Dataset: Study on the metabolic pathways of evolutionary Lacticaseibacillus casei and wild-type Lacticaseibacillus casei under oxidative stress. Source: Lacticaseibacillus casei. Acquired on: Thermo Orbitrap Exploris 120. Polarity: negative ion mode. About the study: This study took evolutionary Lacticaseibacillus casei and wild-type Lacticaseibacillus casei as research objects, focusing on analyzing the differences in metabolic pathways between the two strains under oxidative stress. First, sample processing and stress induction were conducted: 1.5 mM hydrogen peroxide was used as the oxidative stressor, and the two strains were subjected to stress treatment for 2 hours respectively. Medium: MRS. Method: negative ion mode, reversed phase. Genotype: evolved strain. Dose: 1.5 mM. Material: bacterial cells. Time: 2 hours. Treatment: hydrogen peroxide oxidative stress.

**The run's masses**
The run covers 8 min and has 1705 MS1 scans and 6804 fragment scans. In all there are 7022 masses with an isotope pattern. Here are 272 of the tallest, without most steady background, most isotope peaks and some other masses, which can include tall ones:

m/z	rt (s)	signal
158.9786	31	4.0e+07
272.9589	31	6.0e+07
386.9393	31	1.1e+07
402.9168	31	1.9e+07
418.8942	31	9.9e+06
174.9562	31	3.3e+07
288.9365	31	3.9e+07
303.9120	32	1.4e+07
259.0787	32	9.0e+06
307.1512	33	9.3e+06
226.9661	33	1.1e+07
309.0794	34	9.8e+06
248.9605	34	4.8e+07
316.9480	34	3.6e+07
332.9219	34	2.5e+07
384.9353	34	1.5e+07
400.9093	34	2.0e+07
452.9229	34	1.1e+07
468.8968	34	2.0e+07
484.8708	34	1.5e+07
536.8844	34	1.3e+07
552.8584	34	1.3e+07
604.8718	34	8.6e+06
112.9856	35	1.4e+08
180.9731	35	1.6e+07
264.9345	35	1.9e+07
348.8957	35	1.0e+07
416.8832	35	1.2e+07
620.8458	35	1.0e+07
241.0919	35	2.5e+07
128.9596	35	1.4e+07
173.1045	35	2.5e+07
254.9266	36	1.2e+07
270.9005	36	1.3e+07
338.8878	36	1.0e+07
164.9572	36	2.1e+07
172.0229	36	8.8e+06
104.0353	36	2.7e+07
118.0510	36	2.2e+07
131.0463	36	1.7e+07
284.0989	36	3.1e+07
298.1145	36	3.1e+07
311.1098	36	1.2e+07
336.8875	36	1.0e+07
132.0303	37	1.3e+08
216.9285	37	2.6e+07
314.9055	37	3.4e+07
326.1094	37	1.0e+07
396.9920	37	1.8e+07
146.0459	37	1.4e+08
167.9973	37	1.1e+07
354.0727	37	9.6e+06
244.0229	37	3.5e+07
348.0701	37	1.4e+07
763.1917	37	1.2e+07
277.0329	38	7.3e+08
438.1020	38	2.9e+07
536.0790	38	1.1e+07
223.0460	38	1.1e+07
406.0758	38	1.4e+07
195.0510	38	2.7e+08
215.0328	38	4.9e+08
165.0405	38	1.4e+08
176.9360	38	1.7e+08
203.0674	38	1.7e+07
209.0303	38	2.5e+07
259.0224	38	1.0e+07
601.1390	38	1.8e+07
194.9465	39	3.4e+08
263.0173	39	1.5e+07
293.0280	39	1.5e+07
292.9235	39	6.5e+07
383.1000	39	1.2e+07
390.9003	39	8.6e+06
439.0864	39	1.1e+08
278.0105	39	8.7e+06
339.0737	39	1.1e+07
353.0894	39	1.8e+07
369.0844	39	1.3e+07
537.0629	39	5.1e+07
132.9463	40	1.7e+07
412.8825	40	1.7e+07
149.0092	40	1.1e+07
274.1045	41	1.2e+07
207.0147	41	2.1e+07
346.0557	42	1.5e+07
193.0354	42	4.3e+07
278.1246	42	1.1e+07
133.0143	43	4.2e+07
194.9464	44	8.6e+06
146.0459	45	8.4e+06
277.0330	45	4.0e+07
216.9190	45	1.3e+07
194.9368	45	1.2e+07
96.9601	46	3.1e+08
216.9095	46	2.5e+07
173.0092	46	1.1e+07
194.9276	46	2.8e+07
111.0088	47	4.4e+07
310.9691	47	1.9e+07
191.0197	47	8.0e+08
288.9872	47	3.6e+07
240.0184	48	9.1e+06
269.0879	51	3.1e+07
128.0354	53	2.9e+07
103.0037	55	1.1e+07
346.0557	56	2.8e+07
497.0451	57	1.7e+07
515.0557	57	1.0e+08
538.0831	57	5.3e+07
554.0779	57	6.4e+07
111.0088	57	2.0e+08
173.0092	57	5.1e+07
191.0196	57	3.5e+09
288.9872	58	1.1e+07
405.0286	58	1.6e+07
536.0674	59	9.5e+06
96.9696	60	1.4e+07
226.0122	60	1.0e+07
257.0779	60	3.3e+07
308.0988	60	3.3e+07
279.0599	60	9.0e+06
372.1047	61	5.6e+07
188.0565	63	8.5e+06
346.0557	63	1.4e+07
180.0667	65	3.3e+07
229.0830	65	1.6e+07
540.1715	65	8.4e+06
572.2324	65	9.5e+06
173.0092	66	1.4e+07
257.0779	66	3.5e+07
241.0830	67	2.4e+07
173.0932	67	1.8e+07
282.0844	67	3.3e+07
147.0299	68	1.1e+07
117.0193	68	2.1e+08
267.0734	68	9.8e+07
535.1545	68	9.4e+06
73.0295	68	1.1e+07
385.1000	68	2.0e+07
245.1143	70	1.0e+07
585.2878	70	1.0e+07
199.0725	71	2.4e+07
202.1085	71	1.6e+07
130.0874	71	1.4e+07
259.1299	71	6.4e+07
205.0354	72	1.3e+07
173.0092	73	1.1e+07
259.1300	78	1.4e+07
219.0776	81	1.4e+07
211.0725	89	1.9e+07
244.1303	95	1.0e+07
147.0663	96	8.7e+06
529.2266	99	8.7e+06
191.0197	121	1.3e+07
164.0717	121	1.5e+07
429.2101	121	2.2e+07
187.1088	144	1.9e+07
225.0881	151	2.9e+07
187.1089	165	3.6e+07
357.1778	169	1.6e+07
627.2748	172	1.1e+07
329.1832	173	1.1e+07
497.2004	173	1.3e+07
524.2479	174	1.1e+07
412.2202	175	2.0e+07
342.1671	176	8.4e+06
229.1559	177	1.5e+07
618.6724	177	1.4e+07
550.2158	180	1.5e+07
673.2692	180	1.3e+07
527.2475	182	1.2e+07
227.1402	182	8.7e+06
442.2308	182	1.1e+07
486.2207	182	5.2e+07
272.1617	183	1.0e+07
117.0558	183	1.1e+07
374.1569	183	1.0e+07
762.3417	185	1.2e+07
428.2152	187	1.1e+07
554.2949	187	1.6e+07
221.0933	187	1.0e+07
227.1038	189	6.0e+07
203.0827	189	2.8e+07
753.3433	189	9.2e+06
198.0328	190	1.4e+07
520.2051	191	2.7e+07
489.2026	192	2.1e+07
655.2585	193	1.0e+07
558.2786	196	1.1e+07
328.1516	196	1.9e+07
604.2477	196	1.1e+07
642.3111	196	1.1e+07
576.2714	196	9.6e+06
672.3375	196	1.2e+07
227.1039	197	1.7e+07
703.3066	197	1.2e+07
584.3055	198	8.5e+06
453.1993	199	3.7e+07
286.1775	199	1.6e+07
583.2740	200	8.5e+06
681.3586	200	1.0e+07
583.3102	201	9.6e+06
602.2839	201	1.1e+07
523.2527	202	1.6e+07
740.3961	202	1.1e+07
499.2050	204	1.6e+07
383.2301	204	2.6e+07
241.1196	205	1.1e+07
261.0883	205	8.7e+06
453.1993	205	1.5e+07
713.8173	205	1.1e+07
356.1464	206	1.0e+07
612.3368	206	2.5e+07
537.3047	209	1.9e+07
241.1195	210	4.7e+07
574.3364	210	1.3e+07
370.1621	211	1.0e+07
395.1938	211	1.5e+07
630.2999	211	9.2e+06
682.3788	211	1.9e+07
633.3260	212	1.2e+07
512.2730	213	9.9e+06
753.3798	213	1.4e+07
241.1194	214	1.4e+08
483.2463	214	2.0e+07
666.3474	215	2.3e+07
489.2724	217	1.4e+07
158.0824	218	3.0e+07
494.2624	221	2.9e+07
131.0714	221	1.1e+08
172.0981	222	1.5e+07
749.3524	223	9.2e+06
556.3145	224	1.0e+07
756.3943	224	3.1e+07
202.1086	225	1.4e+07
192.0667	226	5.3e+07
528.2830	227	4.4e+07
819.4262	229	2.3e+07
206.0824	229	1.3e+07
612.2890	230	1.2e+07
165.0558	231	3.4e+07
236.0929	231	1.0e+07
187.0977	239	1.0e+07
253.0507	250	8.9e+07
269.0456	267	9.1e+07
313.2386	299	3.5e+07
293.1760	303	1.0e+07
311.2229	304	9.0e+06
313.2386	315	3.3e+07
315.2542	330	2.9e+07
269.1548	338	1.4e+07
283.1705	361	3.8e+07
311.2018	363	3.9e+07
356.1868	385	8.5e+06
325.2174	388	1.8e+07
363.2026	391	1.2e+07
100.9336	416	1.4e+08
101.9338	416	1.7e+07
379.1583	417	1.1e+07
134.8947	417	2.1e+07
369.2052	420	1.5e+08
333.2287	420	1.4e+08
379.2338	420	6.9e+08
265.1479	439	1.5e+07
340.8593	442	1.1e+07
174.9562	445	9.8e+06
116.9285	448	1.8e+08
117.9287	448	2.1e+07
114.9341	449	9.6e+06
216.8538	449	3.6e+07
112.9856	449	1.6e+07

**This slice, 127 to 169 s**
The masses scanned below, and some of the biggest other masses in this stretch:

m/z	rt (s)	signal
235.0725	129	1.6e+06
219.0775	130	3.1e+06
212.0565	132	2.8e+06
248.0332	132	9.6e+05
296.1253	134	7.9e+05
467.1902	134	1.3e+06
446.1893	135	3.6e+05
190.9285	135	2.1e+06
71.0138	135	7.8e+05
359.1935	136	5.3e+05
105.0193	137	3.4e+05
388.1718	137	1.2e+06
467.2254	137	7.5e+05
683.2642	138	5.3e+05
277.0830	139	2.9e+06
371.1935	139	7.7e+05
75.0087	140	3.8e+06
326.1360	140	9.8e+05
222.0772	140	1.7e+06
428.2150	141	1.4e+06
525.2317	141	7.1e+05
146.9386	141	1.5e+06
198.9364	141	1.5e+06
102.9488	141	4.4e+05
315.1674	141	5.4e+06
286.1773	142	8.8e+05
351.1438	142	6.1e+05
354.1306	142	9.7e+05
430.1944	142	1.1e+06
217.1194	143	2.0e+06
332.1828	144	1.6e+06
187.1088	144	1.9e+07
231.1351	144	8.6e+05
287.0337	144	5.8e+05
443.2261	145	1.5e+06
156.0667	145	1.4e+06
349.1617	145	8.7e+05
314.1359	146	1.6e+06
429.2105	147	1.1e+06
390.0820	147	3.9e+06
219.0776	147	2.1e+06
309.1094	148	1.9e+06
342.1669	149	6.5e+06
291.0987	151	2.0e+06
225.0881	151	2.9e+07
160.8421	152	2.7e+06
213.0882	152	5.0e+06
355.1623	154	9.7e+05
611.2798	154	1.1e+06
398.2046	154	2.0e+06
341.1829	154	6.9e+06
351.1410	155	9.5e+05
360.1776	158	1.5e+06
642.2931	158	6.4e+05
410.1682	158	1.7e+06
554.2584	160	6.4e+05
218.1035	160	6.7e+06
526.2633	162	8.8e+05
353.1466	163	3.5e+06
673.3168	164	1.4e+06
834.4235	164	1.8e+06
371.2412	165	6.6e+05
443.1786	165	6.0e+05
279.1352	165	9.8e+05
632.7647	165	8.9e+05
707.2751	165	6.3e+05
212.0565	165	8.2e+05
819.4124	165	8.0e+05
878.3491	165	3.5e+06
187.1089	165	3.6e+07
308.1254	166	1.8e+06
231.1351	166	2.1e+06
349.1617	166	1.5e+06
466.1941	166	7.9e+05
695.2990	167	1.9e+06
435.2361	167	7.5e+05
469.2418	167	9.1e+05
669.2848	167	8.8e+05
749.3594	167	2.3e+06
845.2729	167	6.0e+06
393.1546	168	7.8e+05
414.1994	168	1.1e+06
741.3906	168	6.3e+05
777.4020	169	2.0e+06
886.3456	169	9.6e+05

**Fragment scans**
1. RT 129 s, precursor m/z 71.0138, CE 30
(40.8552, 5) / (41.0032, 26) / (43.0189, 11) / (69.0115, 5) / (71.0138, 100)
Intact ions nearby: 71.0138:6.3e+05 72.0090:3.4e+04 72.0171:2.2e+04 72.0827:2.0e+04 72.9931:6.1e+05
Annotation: The ion is C3H3O2-. Estimated probability 0.95.
Chance of each structure for C3H4O2 [M-H]-:
  0.17 Acrylic acid, C=CC(=O)O
  0.83 something else
Peaks:
  43.0189 C2H3O- loss of CO
  41.0032 C2HO- loss of CH2O

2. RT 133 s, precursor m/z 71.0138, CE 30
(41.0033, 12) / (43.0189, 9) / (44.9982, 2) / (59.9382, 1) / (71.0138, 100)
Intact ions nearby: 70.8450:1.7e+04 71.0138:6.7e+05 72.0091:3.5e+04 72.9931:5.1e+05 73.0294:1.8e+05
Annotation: C3H3O2-; most likely C3H4O2 as [M-H]-. No structure assigned. Estimated probability 0.95.
Chance of each structure for C3H4O2 [M-H]-:
  0.36 Acrylic acid, C=CC(=O)O
  0.64 something else
Peaks:
  71.0138 C3H3O2- precursor
  44.9982 CHO2- loss of C2H2
  43.0189 C2H3O- loss of CO
  41.0033 C2HO- loss of CH2O

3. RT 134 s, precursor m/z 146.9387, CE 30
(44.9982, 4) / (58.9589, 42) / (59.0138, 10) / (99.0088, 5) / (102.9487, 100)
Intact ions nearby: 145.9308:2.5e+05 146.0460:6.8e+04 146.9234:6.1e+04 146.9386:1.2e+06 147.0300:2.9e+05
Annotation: Likely iron adduct ion: FeC2H3O4-. Estimated probability 0.97.

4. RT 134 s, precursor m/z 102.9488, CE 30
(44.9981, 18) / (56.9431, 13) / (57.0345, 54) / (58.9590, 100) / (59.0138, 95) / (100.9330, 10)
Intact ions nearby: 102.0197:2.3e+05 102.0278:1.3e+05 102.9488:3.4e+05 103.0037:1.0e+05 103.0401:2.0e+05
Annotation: Neutral losses: CO2 to 58.9590. The spectrum may be mixed.

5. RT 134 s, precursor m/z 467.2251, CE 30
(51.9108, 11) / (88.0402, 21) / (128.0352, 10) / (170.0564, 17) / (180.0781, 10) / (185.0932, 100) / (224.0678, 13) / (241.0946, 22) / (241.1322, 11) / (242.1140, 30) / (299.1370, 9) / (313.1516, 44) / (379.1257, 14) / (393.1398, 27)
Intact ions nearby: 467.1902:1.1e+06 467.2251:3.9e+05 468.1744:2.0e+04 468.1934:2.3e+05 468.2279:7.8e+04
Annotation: Likely CC(NC(=O)C1CCCN1C(=O)CNC(=O)C(C)NC(=O)C1CCCN1C(=O)CN)C(=O)O or a close isomer (C20H32N6O7, [M-H]-). Estimated probability 0.71. The spectrum may be mixed.
Peaks:
  379.1257 C16H19N4O7- loss of C4H12N2
  313.1516 C13H21N4O5-
  299.1370 C12H19N4O5-
  242.1140 C10H16N3O4-
  241.1322 C12H19NO4-•
  241.0946 C9H13N4O4-
  224.0678 C9H10N3O4-
  185.0932 C8H13N2O3-
  180.0781 C8H10N3O2-
  170.0564 C6H8N3O3-
  128.0352 C5H6NO3-
  88.0402 C3H6NO2-

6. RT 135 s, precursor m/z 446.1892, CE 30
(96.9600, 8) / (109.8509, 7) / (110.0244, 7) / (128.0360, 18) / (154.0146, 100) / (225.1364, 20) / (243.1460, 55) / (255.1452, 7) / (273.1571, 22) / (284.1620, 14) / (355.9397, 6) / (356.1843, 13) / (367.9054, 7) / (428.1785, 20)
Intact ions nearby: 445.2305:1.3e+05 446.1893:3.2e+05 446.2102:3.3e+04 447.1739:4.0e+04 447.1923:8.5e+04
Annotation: Neutral losses: H2O to 428.1785. By mass alone: 154.0146 C6H4NO4-, 110.0244 C5H4NO2-.

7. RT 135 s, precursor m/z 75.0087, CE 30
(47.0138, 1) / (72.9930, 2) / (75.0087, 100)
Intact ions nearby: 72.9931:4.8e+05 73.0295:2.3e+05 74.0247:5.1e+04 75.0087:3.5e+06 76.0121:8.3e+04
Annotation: The ion is C2H3O3-. May be an in-source fragment.

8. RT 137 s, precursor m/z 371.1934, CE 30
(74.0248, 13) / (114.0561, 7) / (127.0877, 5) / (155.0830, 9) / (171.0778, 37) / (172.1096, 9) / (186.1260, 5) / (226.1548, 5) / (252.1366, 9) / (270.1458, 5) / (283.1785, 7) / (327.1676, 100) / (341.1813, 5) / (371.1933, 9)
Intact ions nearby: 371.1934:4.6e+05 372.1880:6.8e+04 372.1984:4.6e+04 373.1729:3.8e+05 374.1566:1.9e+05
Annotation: C16H27N4O6-; most likely C16H28N4O6 as [M-H]-. No structure assigned. Estimated probability 0.99.
Chance of each structure for C16H28N4O6 [M-H]-:
  0.19 CC(C)C(N)C(=O)NC(C(=O)N1CCCC1C(=O)NCC(=O)O)C(C)O (in silico)
  0.81 something else
Peaks:
  371.1933 C16H27N4O6- precursor
  327.1676 C14H23N4O5- loss of C2H4O
  270.1458 C12H20N3O4-
  172.1096 C7H14N3O2-
  171.0778 C7H11N2O3-
  155.0830 C7H11N2O2-
  127.0877 C6H11N2O-
  114.0561 C5H8NO2-
  74.0248 C2H4NO2-

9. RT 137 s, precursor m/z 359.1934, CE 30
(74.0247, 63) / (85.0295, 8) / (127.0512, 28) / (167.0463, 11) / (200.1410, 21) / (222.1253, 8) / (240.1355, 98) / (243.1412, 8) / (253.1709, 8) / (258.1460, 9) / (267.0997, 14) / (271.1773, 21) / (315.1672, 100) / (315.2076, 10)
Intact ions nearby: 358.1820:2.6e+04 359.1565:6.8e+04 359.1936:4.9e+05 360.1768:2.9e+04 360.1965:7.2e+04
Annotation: C15H27N4O6-; most likely C15H28N4O6 as [M-H]-. No structure assigned. Estimated probability 0.99.
Peaks:
  315.1672 C13H23N4O5- loss of C2H4O
  271.1773 C12H23N4O3- loss of C3H4O3
  258.1460 C11H20N3O4-
  240.1355 C11H18N3O3-
  222.1253 C11H16N3O2-
  200.1410 C9H18N3O2-
  167.0463 C7H7N2O3-
  127.0512 C5H7N2O2-
  85.0295 C4H5O2-
  74.0247 C2H4NO2-

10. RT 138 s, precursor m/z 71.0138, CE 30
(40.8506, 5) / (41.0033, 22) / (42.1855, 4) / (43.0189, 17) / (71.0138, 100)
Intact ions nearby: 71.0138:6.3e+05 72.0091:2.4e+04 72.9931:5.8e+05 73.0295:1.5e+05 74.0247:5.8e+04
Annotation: C3H3O2-; most likely C3H4O2 as [M-H]-. No structure assigned. Estimated probability 0.95.
Chance of each structure for C3H4O2 [M-H]-:
  0.36 Acrylic acid, C=CC(=O)O
  0.64 something else
Peaks:
  71.0138 C3H3O2- precursor
  43.0189 C2H3O- loss of CO
  41.0033 C2HO- loss of CH2O

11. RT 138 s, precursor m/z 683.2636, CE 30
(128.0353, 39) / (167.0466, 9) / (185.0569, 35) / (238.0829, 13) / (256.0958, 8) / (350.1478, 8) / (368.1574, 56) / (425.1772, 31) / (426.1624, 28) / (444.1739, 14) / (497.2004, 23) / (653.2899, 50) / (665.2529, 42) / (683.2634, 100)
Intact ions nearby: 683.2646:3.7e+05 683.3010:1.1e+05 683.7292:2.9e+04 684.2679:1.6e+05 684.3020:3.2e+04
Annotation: Neutral losses: H2O to 665.2529. By mass alone: 128.0353 C5H6NO3-.

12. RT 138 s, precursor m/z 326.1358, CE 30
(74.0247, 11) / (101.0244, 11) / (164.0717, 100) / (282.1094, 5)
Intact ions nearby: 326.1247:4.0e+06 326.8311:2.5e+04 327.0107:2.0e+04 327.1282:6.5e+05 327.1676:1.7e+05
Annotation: Ranked ion formulas (unconfirmed): C14H20N3O6-, score 0.93. Top candidate: [M-H]- of C14H21N3O6. Assuming C14H20N3O6-: peaks explained: 282.1094 C12H16N3O5-, 164.0717 C9H10NO2-, 101.0244 C4H5O3-, 74.0247 C2H4NO2-. The spectrum may be mixed.

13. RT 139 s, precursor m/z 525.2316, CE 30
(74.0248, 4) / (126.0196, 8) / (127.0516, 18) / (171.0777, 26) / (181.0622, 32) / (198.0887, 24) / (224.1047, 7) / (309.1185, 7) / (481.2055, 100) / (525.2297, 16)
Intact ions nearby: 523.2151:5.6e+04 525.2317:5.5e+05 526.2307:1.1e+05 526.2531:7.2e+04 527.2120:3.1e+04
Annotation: C22H33N6O9-; most likely C22H34N6O9 as [M-H]-. No structure assigned. Estimated probability 0.99. Likely class: Polypeptides.
Chance of each structure for C22H34N6O9 [M-H]-:
  0.14 CC(NC(=O)C1CCC(=O)N1)C(=O)NC(CCC(N)=O)C(=O)N1CCCC1C(=O)NC(C(=O)O)C(C)O (in silico)
  0.86 something else
Peaks:
  525.2297 C22H33N6O9- precursor
  481.2055 C20H29N6O8- loss of C2H4O
  309.1185 C12H21O9-
  224.1047 C10H14N3O3-
  198.0887 C8H12N3O3-
  181.0622 C8H9N2O3-
  171.0777 C7H11N2O3-
  127.0516 C5H7N2O2-
  126.0196 C5H4NO3-
  74.0248 C2H4NO2-

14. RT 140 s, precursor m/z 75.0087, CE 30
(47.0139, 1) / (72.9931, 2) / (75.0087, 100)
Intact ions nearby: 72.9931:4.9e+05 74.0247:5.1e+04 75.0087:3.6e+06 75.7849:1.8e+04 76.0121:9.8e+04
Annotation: The ion is C2H3O3-. May be an in-source fragment.

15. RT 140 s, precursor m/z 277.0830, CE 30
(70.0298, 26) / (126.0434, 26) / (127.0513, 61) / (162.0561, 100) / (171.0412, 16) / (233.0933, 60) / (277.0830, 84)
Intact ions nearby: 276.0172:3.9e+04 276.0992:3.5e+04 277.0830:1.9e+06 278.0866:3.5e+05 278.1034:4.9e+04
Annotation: C13H13N2O5-; most likely C13H14N2O5 as [M-H]-. No structure assigned. Estimated probability 1.00. Likely class: Carboxylic acids and derivatives.
Chance of each structure for C13H14N2O5 [M-H]-:
  0.14 O=C(O)CC1NC(=O)C(Cc2ccc(O)cc2)NC1=O (in silico)
  0.86 something else
Peaks:
  277.0830 C13H13N2O5- precursor
  233.0933 C12H13N2O3- loss of CO2
  171.0412 C6H7N2O4-
  162.0561 C9H8NO2-
  127.0513 C5H7N2O2-
  126.0434 C5H6N2O2-•
  70.0298 C3H4NO-

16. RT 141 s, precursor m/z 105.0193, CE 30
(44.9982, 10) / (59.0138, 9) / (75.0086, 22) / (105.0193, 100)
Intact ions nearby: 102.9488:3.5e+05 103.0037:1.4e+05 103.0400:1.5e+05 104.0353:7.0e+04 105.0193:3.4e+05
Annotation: The ion is C3H5O4-. Estimated probability 1.00. Likely class: Organooxygen compounds.
Peaks:
  105.0193 C3H5O4- precursor
  75.0086 C2H3O3- loss of CH2O
  59.0138 C2H3O2- loss of CH2O2
  44.9982 CHO2- loss of C2H4O2

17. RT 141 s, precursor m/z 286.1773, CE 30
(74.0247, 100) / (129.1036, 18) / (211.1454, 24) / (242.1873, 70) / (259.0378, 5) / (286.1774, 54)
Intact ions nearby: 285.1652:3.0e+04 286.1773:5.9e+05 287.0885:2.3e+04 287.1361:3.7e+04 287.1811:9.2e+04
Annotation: The ion is C13H24N3O4-. Estimated probability 1.00.
Peaks:
  286.1774 C13H24N3O4- precursor
  242.1873 C12H24N3O2- loss of CO2
  211.1454 C11H19N2O2- loss of C2H5NO2
  129.1036 C6H13N2O-
  74.0247 C2H4NO2-

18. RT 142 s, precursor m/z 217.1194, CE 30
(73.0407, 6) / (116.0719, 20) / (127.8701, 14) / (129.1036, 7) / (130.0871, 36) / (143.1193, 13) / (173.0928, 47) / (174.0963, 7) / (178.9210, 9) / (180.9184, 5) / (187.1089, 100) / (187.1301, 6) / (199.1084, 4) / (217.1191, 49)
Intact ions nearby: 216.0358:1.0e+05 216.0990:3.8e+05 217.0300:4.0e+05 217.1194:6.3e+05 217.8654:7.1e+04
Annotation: The ion is C9H17N2O4-. Estimated probability 1.00. Likely class: Carboxylic acids and derivatives. May be an in-source fragment.
Peaks:
  217.1191 C9H17N2O4- precursor
  199.1084 C9H15N2O3- loss of H2O
  187.1089 C8H15N2O3- loss of CH2O
  173.0928 C7H13N2O3- loss of C2H4O
  143.1193 C7H15N2O- loss of C2H2O3
  130.0871 C6H12NO2- loss of C3H5NO2
  129.1036 C6H13N2O- loss of C3H4O3
  116.0719 C5H10NO2-
  73.0407 C2H5N2O-

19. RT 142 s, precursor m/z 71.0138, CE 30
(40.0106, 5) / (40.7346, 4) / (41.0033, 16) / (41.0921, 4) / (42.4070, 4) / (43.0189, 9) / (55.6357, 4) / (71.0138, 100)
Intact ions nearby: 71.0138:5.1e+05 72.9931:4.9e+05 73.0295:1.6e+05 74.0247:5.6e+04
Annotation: C3H3O2-; most likely C3H4O2 as [M-H]-. No structure assigned. Estimated probability 0.93.
Chance of each structure for C3H4O2 [M-H]-:
  0.35 Acrylic acid, C=CC(=O)O
  0.65 something else
Peaks:
  71.0138 C3H3O2- precursor
  43.0189 C2H3O- loss of CO
  41.0033 C2HO- loss of CH2O

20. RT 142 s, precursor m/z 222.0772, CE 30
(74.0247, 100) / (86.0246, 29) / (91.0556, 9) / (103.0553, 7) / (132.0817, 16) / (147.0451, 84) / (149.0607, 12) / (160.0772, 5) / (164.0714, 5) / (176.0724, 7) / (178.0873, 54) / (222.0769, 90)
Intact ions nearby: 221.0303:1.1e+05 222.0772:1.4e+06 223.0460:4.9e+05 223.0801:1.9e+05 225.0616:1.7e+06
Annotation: The ion is C11H12NO4-. Estimated probability 1.00. Likely class: Carboxylic acids and derivatives.
Peaks:
  222.0769 C11H12NO4- precursor
  178.0873 C10H12NO2- loss of CO2
  176.0724 C10H10NO2- loss of CH2O2
  164.0714 C9H10NO2- loss of C2H2O2
  160.0772 C10H10NO- loss of CH2O3
  149.0607 C9H9O2- loss of C2H3NO2
  147.0451 C9H7O2- loss of C2H5NO2
  132.0817 C9H10N- loss of C2H2O4
  103.0553 C8H7-
  91.0556 C7H7-
  86.0246 C3H4NO2-
  74.0247 C2H4NO2-

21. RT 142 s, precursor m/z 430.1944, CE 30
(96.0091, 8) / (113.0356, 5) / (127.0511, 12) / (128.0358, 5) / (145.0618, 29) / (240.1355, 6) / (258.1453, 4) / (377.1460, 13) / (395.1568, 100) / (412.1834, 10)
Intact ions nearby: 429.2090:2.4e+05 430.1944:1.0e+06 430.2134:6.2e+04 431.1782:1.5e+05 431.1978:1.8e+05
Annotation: C17H28N5O8-; most likely C17H29N5O8 as [M-H]-. No structure assigned. Estimated probability 0.99. Likely class: Polypeptides.
Peaks:
  412.1834 C17H26N5O7- loss of H2O
  395.1568 C17H23N4O7- loss of H2O + NH3
  377.1460 C17H21N4O6- loss of 2 H2O + NH3
  258.1453 C11H20N3O4-
  240.1355 C11H18N3O3-
  145.0618 C5H9N2O3-
  128.0358 C5H6NO3-
  127.0511 C5H7N2O2-
  113.0356 C4H5N2O2-
  96.0091 C4H2NO2-

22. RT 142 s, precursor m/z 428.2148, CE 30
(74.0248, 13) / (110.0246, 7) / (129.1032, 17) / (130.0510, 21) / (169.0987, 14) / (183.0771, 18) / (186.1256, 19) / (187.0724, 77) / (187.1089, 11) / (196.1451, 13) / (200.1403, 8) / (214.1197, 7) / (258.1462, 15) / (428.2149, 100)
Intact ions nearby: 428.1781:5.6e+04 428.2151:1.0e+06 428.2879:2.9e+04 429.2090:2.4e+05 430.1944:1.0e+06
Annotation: C18H30N5O7-; most likely C18H31N5O7 as [M-H]-. No structure assigned. Estimated probability 0.98. Likely class: Polypeptides.
Peaks:
  428.2149 C18H30N5O7- precursor
  258.1462 C11H20N3O4-
  214.1197 C9H16N3O3-
  200.1403 C9H18N3O2-
  196.1451 C10H18N3O-
  187.1089 C8H15N2O3-
  187.0724 C7H11N2O4-
  186.1256 C8H16N3O2-
  183.0771 C8H11N2O3-
  169.0987 C8H13N2O2-
  130.0510 C5H8NO3-
  129.1032 C6H13N2O-
  110.0246 C5H4NO2-
  74.0248 C2H4NO2-

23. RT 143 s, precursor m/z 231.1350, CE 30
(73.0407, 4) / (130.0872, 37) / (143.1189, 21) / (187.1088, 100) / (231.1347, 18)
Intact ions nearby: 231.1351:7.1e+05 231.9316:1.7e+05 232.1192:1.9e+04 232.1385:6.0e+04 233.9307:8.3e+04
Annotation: C10H19N2O4-; most likely C10H20N2O4 as [M-H]-. No structure assigned. Estimated probability 0.99. Likely class: Carboxylic acids and derivatives.
Peaks:
  231.1347 C10H19N2O4- precursor
  187.1088 C8H15N2O3- loss of C2H4O
  143.1189 C7H15N2O- loss of C3H4O3
  130.0872 C6H12NO2-
  73.0407 C2H5N2O-

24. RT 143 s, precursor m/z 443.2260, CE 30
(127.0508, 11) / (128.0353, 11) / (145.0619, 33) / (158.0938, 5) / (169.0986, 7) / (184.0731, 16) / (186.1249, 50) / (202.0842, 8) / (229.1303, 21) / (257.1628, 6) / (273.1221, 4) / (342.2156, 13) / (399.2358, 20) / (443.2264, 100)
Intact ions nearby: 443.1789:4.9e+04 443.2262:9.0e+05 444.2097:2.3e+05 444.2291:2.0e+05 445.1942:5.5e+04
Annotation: [M-H]- of C18H32N6O7; a weak lead is CCC(C)C(NC(=O)CN)C(=O)NC(C)C(=O)NCC(=O)NC(CCC(N)=O)C(=O)O or something close to it. Estimated probability 0.51.
Chance of each structure for C18H32N6O7 [M-H]-:
  0.32 CCC(C)C(NC(=O)CN)C(=O)NC(C)C(=O)NCC(=O)NC(CCC(N)=O)C(=O)O
  0.04 CC(C)CC(NC(=O)CN)C(=O)NC(C)C(=O)NCC(=O)NC(CCC(N)=O)C(=O)O (in silico)
  0.64 something else
Peaks:
  443.2264 C18H31N6O7- precursor
  399.2358 C17H31N6O5- loss of CO2
  342.2156 C15H28N5O4-
  257.1628 C11H21N4O3-
  229.1303 C9H17N4O3-
  202.0842 C7H12N3O4-
  186.1249 C8H16N3O2-
  184.0731 C7H10N3O3-
  169.0986 C8H13N2O2-
  158.0938 C6H12N3O2-
  145.0619 C5H9N2O3-
  128.0353 C5H6NO3-
  127.0508 C5H7N2O2-

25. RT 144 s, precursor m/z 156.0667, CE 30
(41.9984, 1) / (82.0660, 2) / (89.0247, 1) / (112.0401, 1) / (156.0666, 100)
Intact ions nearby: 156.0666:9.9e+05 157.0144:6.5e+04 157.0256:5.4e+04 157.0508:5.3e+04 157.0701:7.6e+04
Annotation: C7H10NO3-; most likely C7H11NO3 as [M-H]-. No structure assigned. Estimated probability 0.96.
Peaks:
  156.0666 C7H10NO3- precursor
  112.0401 C5H6NO2- loss of C2H4O
  89.0247 C3H5O3- loss of C4H5N
  82.0660 C5H8N- loss of C2H2O3
  41.9984 CNO-

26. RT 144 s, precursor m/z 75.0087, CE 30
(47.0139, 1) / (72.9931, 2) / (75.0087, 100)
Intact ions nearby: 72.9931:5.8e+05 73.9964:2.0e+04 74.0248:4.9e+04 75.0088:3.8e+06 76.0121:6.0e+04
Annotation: The ion is C2H3O3-. May be an in-source fragment.

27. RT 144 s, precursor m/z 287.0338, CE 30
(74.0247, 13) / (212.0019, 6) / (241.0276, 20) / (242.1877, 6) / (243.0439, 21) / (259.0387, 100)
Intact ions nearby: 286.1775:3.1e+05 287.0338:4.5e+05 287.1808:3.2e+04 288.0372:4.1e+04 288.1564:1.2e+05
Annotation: Neutral losses: CO to 259.0387, CO2 to 243.0439, CH2O2 to 241.0276. By mass alone: 74.0247 C2H4NO2-.

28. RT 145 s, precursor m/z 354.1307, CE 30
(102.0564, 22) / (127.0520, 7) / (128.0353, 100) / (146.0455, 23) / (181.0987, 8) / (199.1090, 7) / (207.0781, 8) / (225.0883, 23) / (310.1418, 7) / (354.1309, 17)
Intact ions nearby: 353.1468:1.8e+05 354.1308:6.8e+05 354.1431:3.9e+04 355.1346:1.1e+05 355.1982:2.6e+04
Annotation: The ion is C15H20N3O7-. Estimated probability 1.00.
Peaks:
  354.1309 C15H20N3O7- precursor
  310.1418 C14H20N3O5- loss of CO2
  225.0883 C10H13N2O4-
  207.0781 C10H11N2O3-
  199.1090 C9H15N2O3-
  181.0987 C9H13N2O2-
  146.0455 C5H8NO4-
  128.0353 C5H6NO3-
  127.0520 C5H7N2O2-
  102.0564 C4H8NO2-

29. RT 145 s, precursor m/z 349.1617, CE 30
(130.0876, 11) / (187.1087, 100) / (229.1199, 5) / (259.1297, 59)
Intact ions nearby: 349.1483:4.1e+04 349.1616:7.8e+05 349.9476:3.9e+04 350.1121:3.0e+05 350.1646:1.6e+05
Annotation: The ion is C14H25N2O8-. Estimated probability 1.00. Likely class: Carboxylic acids and derivatives.
Peaks:
  259.1297 C11H19N2O5- loss of C3H6O3
  229.1199 C10H17N2O4-
  187.1087 C8H15N2O3-
  130.0876 C6H12NO2-

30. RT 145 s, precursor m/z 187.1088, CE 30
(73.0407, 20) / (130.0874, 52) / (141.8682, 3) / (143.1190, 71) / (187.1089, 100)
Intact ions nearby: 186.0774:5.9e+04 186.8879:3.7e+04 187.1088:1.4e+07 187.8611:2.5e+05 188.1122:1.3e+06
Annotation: [M-H]- of Gly-Leu (C8H16N2O3); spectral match. CC(C)CC(NC(=O)CN)C(=O)O Ambiguous: Gly-Ile (CCC(C)C(NC(=O)CN)C(=O)O) fits too. Class: Carboxylic acids and derivatives.
Peaks:
  187.1089 C8H15N2O3- precursor
  143.1190 C7H15N2O- loss of CO2
  130.0874 C6H12NO2- loss of C2H3NO
  73.0407 C2H5N2O-

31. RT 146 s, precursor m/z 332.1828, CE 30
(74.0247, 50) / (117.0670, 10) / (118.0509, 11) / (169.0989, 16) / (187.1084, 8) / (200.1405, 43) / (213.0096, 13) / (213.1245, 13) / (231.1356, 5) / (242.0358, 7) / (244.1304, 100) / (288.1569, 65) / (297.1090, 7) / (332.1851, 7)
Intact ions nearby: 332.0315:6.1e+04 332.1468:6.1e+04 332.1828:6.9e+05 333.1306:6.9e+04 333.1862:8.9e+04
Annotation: The ion is C14H26N3O6-. Estimated probability 1.00. Likely class: Polypeptides.
Peaks:
  332.1851 C14H26N3O6- precursor
  288.1569 C12H22N3O5- loss of C2H4O
  244.1304 C10H18N3O4- loss of C4H8O2
  231.1356 C10H19N2O4-
  213.1245 C10H17N2O3-
  200.1405 C9H18N3O2-
  187.1084 C8H15N2O3-
  169.0989 C8H13N2O2-
  118.0509 C4H8NO3-
  117.0670 C4H9N2O2-
  74.0247 C2H4NO2-

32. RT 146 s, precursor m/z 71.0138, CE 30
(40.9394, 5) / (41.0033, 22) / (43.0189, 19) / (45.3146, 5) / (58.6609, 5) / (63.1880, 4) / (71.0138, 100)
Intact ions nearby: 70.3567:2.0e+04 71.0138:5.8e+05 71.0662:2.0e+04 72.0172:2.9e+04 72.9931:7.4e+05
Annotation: C3H3O2-; most likely C3H4O2 as [M-H]-. No structure assigned. Estimated probability 0.98.
Chance of each structure for C3H4O2 [M-H]-:
  0.07 Acrylic acid, C=CC(=O)O
  0.04 2H-oxet-3-ol, OC1=COC1
  0.04 2-Hydroxyprop-2-enal, C=C(O)C=O
  0.03 beta-propiolactone, O=C1CCO1
  0.82 something else
Peaks:
  71.0138 C3H3O2- precursor
  43.0189 C2H3O- loss of CO
  41.0033 C2HO- loss of CH2O

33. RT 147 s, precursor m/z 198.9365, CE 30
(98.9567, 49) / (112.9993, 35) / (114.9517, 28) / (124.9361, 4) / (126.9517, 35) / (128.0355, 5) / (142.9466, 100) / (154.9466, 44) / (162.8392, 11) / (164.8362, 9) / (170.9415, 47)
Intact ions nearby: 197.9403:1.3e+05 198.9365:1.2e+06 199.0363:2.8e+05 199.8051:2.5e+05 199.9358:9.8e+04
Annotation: Likely inorganic or metal-containing ion. Estimated probability 0.80.

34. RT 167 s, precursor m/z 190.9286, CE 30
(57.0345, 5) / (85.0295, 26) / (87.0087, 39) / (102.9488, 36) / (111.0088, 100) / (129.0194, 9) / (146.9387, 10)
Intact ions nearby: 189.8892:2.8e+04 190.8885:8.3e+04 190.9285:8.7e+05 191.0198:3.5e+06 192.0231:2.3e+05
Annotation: Likely inorganic or metal-containing ion. Estimated probability 0.80. The spectrum may be mixed.

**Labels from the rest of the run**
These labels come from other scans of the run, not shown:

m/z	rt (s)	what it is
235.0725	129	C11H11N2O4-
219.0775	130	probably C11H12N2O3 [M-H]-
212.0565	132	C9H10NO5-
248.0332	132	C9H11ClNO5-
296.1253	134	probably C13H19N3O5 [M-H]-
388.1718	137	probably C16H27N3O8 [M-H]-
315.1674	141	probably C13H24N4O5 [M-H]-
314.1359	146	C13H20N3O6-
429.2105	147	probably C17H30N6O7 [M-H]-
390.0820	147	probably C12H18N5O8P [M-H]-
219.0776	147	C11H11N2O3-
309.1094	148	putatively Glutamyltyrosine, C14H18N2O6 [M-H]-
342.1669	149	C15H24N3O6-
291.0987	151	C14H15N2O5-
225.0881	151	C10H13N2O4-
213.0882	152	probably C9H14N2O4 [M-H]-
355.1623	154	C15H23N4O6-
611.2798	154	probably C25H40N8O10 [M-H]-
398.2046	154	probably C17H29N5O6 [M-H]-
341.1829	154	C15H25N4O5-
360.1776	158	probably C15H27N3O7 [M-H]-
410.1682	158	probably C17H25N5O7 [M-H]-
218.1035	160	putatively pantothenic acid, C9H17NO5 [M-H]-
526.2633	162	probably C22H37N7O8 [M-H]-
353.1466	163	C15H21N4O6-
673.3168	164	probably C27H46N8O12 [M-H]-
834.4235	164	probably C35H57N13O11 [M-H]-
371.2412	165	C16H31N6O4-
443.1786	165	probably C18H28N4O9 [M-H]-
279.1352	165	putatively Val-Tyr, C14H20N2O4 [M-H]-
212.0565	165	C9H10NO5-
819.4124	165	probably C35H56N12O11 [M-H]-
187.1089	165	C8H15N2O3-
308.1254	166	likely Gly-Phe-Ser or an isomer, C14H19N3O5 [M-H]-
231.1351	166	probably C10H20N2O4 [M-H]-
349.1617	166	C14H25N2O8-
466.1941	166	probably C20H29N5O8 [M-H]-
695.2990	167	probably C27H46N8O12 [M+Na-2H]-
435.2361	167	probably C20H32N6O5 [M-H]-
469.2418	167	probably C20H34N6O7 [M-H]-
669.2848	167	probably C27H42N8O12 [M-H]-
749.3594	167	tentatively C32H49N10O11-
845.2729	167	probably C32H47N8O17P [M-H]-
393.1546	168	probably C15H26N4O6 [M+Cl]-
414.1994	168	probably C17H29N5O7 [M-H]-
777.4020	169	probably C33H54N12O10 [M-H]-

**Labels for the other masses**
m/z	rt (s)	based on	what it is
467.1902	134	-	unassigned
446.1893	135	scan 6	unassigned
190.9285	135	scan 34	probably an inorganic or metal-containing ion
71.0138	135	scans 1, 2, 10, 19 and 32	probably C3H4O2 [M-H]-
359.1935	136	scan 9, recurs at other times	probably C15H28N4O6 [M-H]- (perhaps background, or a peak's tail)
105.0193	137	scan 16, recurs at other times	C3H5O4- (perhaps background, or a peak's tail)
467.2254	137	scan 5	likely CC(NC(=O)C1CCCN1C(=O)CNC(=O)C(C)NC(=O)C1CCCN1C(=O)CN)C(=O)O or an isomer, C20H32N6O7 [M-H]- (the spectrum may be mixed)
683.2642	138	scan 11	unassigned
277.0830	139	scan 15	probably C13H14N2O5 [M-H]-
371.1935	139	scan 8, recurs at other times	probably C16H28N4O6 [M-H]- (perhaps background, or a peak's tail)
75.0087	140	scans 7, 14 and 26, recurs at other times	probably C2H3O3- (perhaps background, or a peak's tail)
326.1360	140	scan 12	unassigned
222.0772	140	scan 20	C11H12NO4-
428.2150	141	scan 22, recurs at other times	probably C18H31N5O7 [M-H]- (perhaps background, or a peak's tail)
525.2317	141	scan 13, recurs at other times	probably C22H34N6O9 [M-H]- (perhaps background, or a peak's tail)
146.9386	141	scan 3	probably an iron adduct ion
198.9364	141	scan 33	probably an inorganic or metal-containing ion
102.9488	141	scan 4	unassigned
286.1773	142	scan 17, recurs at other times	C13H24N3O4- (perhaps background, or a peak's tail)
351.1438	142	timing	probably [M+Cl]- of the molecule that gives 315.1674 (C13H24N4O5)
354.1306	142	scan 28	C15H20N3O7-
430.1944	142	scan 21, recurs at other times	probably C17H29N5O8 [M-H]- (perhaps background, or a peak's tail)
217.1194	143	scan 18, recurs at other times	C9H17N2O4- (perhaps background, or a peak's tail)
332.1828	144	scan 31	C14H26N3O6-
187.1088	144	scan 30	putatively Gly-Leu or an isomer, C8H16N2O3 [M-H]-
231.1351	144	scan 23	probably C10H20N2O4 [M-H]-
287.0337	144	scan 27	unassigned
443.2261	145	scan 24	tentatively CCC(C)C(NC(=O)CN)C(=O)NC(C)C(=O)NCC(=O)NC(CCC(N)=O)C(=O)O or an isomer, C18H32N6O7 [M-H]-
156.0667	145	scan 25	probably C7H11NO3 [M-H]-
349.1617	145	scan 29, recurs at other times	C14H25N2O8- (perhaps background, or a peak's tail)
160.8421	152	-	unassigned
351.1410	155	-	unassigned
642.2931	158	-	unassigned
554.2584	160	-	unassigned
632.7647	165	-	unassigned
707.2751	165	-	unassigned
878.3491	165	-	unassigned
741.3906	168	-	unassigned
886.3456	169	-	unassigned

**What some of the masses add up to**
- At 141 s, 2 masses probably come from one molecule, C13H24N4O5: 315.1674 [M-H]- and 351.1438 [M+Cl]-.